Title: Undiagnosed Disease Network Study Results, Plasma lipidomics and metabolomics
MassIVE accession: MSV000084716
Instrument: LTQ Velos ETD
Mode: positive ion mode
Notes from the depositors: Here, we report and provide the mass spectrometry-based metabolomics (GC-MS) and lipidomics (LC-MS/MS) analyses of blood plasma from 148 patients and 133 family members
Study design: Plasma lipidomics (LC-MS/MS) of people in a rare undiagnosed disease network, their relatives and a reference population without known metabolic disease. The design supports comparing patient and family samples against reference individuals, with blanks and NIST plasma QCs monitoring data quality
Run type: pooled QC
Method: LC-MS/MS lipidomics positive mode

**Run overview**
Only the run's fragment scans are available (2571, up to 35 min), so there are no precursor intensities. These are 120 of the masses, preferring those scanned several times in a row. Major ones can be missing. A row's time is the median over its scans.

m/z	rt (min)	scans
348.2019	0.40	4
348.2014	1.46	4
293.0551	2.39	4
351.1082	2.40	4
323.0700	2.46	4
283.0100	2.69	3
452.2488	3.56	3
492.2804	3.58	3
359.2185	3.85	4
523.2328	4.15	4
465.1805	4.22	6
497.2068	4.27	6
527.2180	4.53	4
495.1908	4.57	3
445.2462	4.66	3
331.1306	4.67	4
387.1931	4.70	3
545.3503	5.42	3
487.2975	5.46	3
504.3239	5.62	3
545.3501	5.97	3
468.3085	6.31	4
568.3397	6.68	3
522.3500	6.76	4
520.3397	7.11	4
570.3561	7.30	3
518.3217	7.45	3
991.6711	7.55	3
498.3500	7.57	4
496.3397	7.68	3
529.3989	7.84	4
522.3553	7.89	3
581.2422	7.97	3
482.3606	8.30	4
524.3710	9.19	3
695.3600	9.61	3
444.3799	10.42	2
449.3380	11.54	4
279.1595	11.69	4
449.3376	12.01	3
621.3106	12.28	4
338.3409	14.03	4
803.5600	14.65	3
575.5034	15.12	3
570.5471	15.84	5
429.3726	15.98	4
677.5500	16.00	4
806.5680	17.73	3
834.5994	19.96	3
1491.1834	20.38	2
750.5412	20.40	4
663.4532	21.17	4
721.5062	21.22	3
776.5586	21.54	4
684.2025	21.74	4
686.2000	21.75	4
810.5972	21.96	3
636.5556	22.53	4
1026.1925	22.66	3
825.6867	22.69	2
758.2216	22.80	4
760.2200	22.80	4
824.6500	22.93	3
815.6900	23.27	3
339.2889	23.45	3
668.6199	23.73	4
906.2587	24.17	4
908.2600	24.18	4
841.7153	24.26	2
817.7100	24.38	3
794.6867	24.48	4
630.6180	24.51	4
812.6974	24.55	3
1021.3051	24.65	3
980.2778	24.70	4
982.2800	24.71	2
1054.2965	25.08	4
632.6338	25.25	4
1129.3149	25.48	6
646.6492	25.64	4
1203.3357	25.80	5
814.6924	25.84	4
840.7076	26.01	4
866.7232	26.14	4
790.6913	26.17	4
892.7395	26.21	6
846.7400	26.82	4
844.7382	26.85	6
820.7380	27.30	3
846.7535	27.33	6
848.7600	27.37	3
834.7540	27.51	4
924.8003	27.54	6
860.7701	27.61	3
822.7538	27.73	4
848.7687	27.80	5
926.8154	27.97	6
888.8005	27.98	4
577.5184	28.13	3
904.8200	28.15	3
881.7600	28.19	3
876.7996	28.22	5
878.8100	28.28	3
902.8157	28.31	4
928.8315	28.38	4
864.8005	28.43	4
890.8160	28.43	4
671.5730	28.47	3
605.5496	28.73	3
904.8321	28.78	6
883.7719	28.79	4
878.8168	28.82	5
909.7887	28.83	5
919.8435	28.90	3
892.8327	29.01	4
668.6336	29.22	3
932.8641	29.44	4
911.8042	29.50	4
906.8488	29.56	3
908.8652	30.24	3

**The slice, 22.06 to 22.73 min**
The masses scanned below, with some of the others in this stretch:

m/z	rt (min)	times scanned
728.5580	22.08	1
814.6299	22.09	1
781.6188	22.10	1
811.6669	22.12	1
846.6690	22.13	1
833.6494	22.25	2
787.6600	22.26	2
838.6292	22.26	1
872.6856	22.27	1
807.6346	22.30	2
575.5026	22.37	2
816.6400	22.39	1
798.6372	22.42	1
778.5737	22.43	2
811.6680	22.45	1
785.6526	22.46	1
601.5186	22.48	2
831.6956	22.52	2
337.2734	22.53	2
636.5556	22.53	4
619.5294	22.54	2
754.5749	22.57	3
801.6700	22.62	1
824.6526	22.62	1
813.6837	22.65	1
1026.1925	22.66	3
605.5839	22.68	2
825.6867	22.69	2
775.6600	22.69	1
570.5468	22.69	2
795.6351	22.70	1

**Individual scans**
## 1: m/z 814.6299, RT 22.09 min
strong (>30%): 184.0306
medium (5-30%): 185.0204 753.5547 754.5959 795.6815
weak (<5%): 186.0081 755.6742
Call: Best ion formula, uncertain: C46H89NO8P+. A better scan would help confirm this.
Assigned peaks:
  185.0204 C4H10O6P+

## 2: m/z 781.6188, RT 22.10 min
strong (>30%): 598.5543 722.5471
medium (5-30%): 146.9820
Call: C43H87N2NaO6P+; most likely C43H87N2O6P as [M+Na]+. No structure assigned. Class: Sphingolipids.
Assigned peaks:
  146.9820 C2H5NaO4P+
  722.5471 C40H78NNaO6P+

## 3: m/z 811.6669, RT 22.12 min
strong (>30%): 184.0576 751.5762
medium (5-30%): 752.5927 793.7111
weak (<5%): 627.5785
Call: Best ion formula, uncertain: C47H92N2O6P+. A better scan would help confirm this. Some main peaks are unassigned, so the spectrum may be mixed.

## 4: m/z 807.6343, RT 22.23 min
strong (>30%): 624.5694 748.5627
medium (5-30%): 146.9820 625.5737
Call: Tentatively the lipid SM 40:2;O2 (C45H89N2O6P, [M+Na]+).
Assigned peaks:
  146.9820 C2H5NaO4P+
  748.5627 C42H80NNaO6P+

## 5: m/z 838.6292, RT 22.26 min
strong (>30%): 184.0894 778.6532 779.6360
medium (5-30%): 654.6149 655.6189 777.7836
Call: Best ion formula, uncertain: C48H89NO8P+. A better scan would help confirm this.

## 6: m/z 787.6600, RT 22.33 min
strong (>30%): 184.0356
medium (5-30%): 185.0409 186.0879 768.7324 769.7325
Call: Best ion formula, uncertain: C45H90N2O6P+. What was isolated is the M+2 isotope of that ion.

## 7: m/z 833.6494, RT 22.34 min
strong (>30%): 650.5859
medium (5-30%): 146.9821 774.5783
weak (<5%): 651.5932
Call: C47H91N2NaO6P+; most likely C47H91N2O6P as [M+Na]+. No structure assigned. Class: Sphingolipids.
Assigned peaks:
  146.9821 C2H5NaO4P+
  774.5783 C44H82NNaO6P+

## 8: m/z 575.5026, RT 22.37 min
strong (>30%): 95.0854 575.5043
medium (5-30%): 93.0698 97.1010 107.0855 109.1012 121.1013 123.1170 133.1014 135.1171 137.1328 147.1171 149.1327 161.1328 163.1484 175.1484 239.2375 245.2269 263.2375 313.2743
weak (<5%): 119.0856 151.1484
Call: Composition C37H67O4+; not identified further. Class: Glycerolipids.
Assigned peaks:
  93.0698 C7H9+
  95.0854 C7H11+
  97.1010 C7H13+
  107.0855 C8H11+
  109.1012 C8H13+
  119.0856 C9H11+
  121.1013 C9H13+
  123.1170 C9H15+
  133.1014 C10H13+
  135.1171 C10H15+
  137.1328 C10H17+
  147.1171 C11H15+
  149.1327 C11H17+
  151.1484 C11H19+
  161.1328 C12H17+
  163.1484 C12H19+
  175.1484 C13H19+
  239.2375 C16H31O+
  245.2269 C18H29+
  263.2375 C18H31O+
  313.2743 C19H37O3+
  575.5043 C37H67O4+ (precursor)

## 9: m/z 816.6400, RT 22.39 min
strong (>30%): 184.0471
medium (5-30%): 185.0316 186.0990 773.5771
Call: Best ion formula, uncertain: C46H89NO8P+. What was isolated is the M+2 isotope of that ion.

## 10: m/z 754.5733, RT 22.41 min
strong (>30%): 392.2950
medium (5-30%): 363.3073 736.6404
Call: Composition C43H81NO7P+; not identified further. Class: Glycerophospholipids.
Assigned peaks:
  392.2950 C27H38NO+

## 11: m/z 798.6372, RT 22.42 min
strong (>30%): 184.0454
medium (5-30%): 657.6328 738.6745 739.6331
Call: Best ion formula, uncertain: C46H89NO7P+.

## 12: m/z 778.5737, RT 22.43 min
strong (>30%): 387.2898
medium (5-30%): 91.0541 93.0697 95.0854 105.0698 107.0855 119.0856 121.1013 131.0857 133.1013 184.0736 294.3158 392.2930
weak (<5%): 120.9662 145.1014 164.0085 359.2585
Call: Composition C45H81NO7P+; not identified further. Class: Glycerophospholipids.
Assigned peaks:
  91.0541 C7H7+
  93.0697 C7H9+
  95.0854 C7H11+
  105.0698 C8H9+
  107.0855 C8H11+
  119.0856 C9H11+
  121.1013 C9H13+
  131.0857 C10H11+
  133.1013 C10H13+
  145.1014 C11H13+
  184.0736 C5H15NO4P+
  294.3158 C20H40N+
  359.2585 C23H35O3+
  387.2898 C25H39O3+
  392.2930 C20H43NO4P+

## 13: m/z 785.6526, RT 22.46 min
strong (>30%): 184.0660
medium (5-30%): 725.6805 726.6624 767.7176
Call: Composition C45H90N2O6P+; not identified further. A better scan would help confirm this.

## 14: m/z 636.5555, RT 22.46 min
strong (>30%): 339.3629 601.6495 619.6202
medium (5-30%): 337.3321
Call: Best ion formula, uncertain: C39H74NO5+. A better scan would help confirm this. Some main peaks are unassigned, so the spectrum may be mixed.

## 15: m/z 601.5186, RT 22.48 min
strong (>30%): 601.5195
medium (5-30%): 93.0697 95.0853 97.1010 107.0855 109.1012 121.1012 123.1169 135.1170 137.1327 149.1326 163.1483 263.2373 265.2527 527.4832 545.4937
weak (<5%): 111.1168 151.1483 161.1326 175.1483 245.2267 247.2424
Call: Best ion formula, uncertain: C39H69O4+.
Assigned peaks:
  93.0697 C7H9+
  95.0853 C7H11+
  97.1010 C7H13+
  107.0855 C8H11+
  109.1012 C8H13+
  111.1168 C8H15+
  121.1012 C9H13+
  123.1169 C9H15+
  135.1170 C10H15+
  137.1327 C10H17+
  149.1326 C11H17+
  151.1483 C11H19+
  161.1326 C12H17+
  163.1483 C12H19+
  175.1483 C13H19+
  245.2267 C18H29+
  247.2424 C18H31+
  263.2373 C18H31O+
  265.2527 C18H33O+
  527.4832 C36H63O2+
  545.4937 C36H65O3+
  601.5195 C39H69O4+ (precursor)

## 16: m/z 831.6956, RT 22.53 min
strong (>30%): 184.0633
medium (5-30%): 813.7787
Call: Best ion formula, uncertain: C47H96N2O7P+. Another ion of the same compound would help confirm this.
Assigned peaks:
  184.0633 C11H8N2O+•

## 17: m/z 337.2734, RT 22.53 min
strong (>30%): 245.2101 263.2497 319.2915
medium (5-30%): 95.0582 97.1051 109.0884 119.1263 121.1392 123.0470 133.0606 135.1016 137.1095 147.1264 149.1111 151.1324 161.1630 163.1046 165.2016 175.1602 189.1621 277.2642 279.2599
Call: Best ion formula, uncertain: C21H37O3+. A better scan would help confirm this.

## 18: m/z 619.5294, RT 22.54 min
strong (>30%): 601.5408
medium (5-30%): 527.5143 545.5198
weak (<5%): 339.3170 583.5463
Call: Reads as inorganic or metal-containing ion.

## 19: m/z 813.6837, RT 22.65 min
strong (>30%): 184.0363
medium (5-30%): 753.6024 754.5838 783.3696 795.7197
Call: Lipid SM 42:2;O2 (C47H93N2O6P, [M+H]+); chains and positions are not fixed. A better scan would help confirm this.
Assigned peaks:
  184.0363 C4H11NO5P+
  753.6024 C44H84NO6P+•

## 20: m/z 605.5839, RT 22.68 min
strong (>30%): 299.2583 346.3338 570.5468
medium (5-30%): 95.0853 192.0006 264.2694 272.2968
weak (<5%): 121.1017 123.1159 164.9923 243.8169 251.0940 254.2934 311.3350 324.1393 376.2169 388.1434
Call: Reads as inorganic or metal-containing ion. A better scan would help confirm this.

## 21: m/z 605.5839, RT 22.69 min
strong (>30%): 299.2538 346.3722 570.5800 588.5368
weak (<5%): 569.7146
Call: Reads as inorganic or metal-containing ion.

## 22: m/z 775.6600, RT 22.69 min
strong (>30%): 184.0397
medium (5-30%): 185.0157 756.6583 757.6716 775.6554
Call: Best ion formula, uncertain: C44H90N2O6P+. What was isolated is the M+2 isotope of that ion.

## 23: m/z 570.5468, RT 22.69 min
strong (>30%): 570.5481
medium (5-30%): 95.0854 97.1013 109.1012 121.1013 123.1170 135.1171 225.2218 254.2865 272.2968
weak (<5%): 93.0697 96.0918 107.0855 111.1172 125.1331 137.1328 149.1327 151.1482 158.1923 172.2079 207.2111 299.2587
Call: Best ion formula, uncertain: C35H72NO4+. A better scan would help confirm this.
Assigned peaks:
  93.0697 C7H9+
  95.0854 C7H11+
  97.1013 C7H13+
  107.0855 C8H11+
  109.1012 C8H13+
  111.1172 C8H15+
  121.1013 C9H13+
  123.1170 C9H15+
  125.1331 C9H17+
  135.1171 C10H15+
  137.1328 C10H17+
  149.1327 C11H17+
  151.1482 C11H19+
  207.2111 C15H27+
  225.2218 C15H29O+
  299.2587 C18H35O3+
  570.5481 C35H72NO4+ (precursor)

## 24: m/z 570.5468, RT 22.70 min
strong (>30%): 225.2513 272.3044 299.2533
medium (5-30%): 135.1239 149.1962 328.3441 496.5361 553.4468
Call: Best ion formula, uncertain: C35H72NO4+. A better scan would help confirm this.

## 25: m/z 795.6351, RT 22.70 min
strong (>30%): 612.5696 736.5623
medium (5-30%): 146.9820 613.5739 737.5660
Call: C44H89N2NaO6P+; most likely C44H89N2O6P as [M+Na]+. No structure assigned. Class: Sphingolipids.
Assigned peaks:
  146.9820 C2H5NaO4P+
  736.5623 C41H80NNaO6P+

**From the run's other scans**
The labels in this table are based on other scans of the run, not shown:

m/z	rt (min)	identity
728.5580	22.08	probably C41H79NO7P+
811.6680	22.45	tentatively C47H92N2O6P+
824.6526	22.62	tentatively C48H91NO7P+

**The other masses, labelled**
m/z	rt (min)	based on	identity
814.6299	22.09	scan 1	tentatively C46H89NO8P+
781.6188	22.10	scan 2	probably C43H87N2O6P [M+Na]+
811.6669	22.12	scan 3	tentatively C47H92N2O6P+ (the spectrum may be mixed)
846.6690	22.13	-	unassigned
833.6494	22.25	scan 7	probably C47H91N2O6P [M+Na]+
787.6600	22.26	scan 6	perhaps an isotope peak of C45H90N2O6P+
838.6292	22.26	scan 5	tentatively C48H89NO8P+
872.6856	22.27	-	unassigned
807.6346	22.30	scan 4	tentatively SM 40:2;O2, C45H89N2O6P [M+Na]+
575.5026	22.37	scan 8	C37H67O4+
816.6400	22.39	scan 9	perhaps an isotope peak of C46H89NO8P+
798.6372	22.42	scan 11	tentatively C46H89NO7P+
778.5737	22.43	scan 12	C45H81NO7P+
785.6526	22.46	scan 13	probably C45H90N2O6P+
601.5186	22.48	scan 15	tentatively C39H69O4+
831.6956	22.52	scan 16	tentatively C47H96N2O7P+
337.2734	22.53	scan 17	tentatively C21H37O3+
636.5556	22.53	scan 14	tentatively C39H74NO5+ (the spectrum may be mixed)
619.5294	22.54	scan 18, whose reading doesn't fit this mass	unassigned
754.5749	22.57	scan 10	C43H81NO7P+
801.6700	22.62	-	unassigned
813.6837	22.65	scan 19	likely SM 42:2;O2, C47H93N2O6P [M+H]+
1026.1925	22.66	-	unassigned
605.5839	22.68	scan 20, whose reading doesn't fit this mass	unassigned
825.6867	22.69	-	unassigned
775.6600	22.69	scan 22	perhaps an isotope peak of C44H90N2O6P+
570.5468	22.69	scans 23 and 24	tentatively C35H72NO4+
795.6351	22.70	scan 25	probably C44H89N2O6P [M+Na]+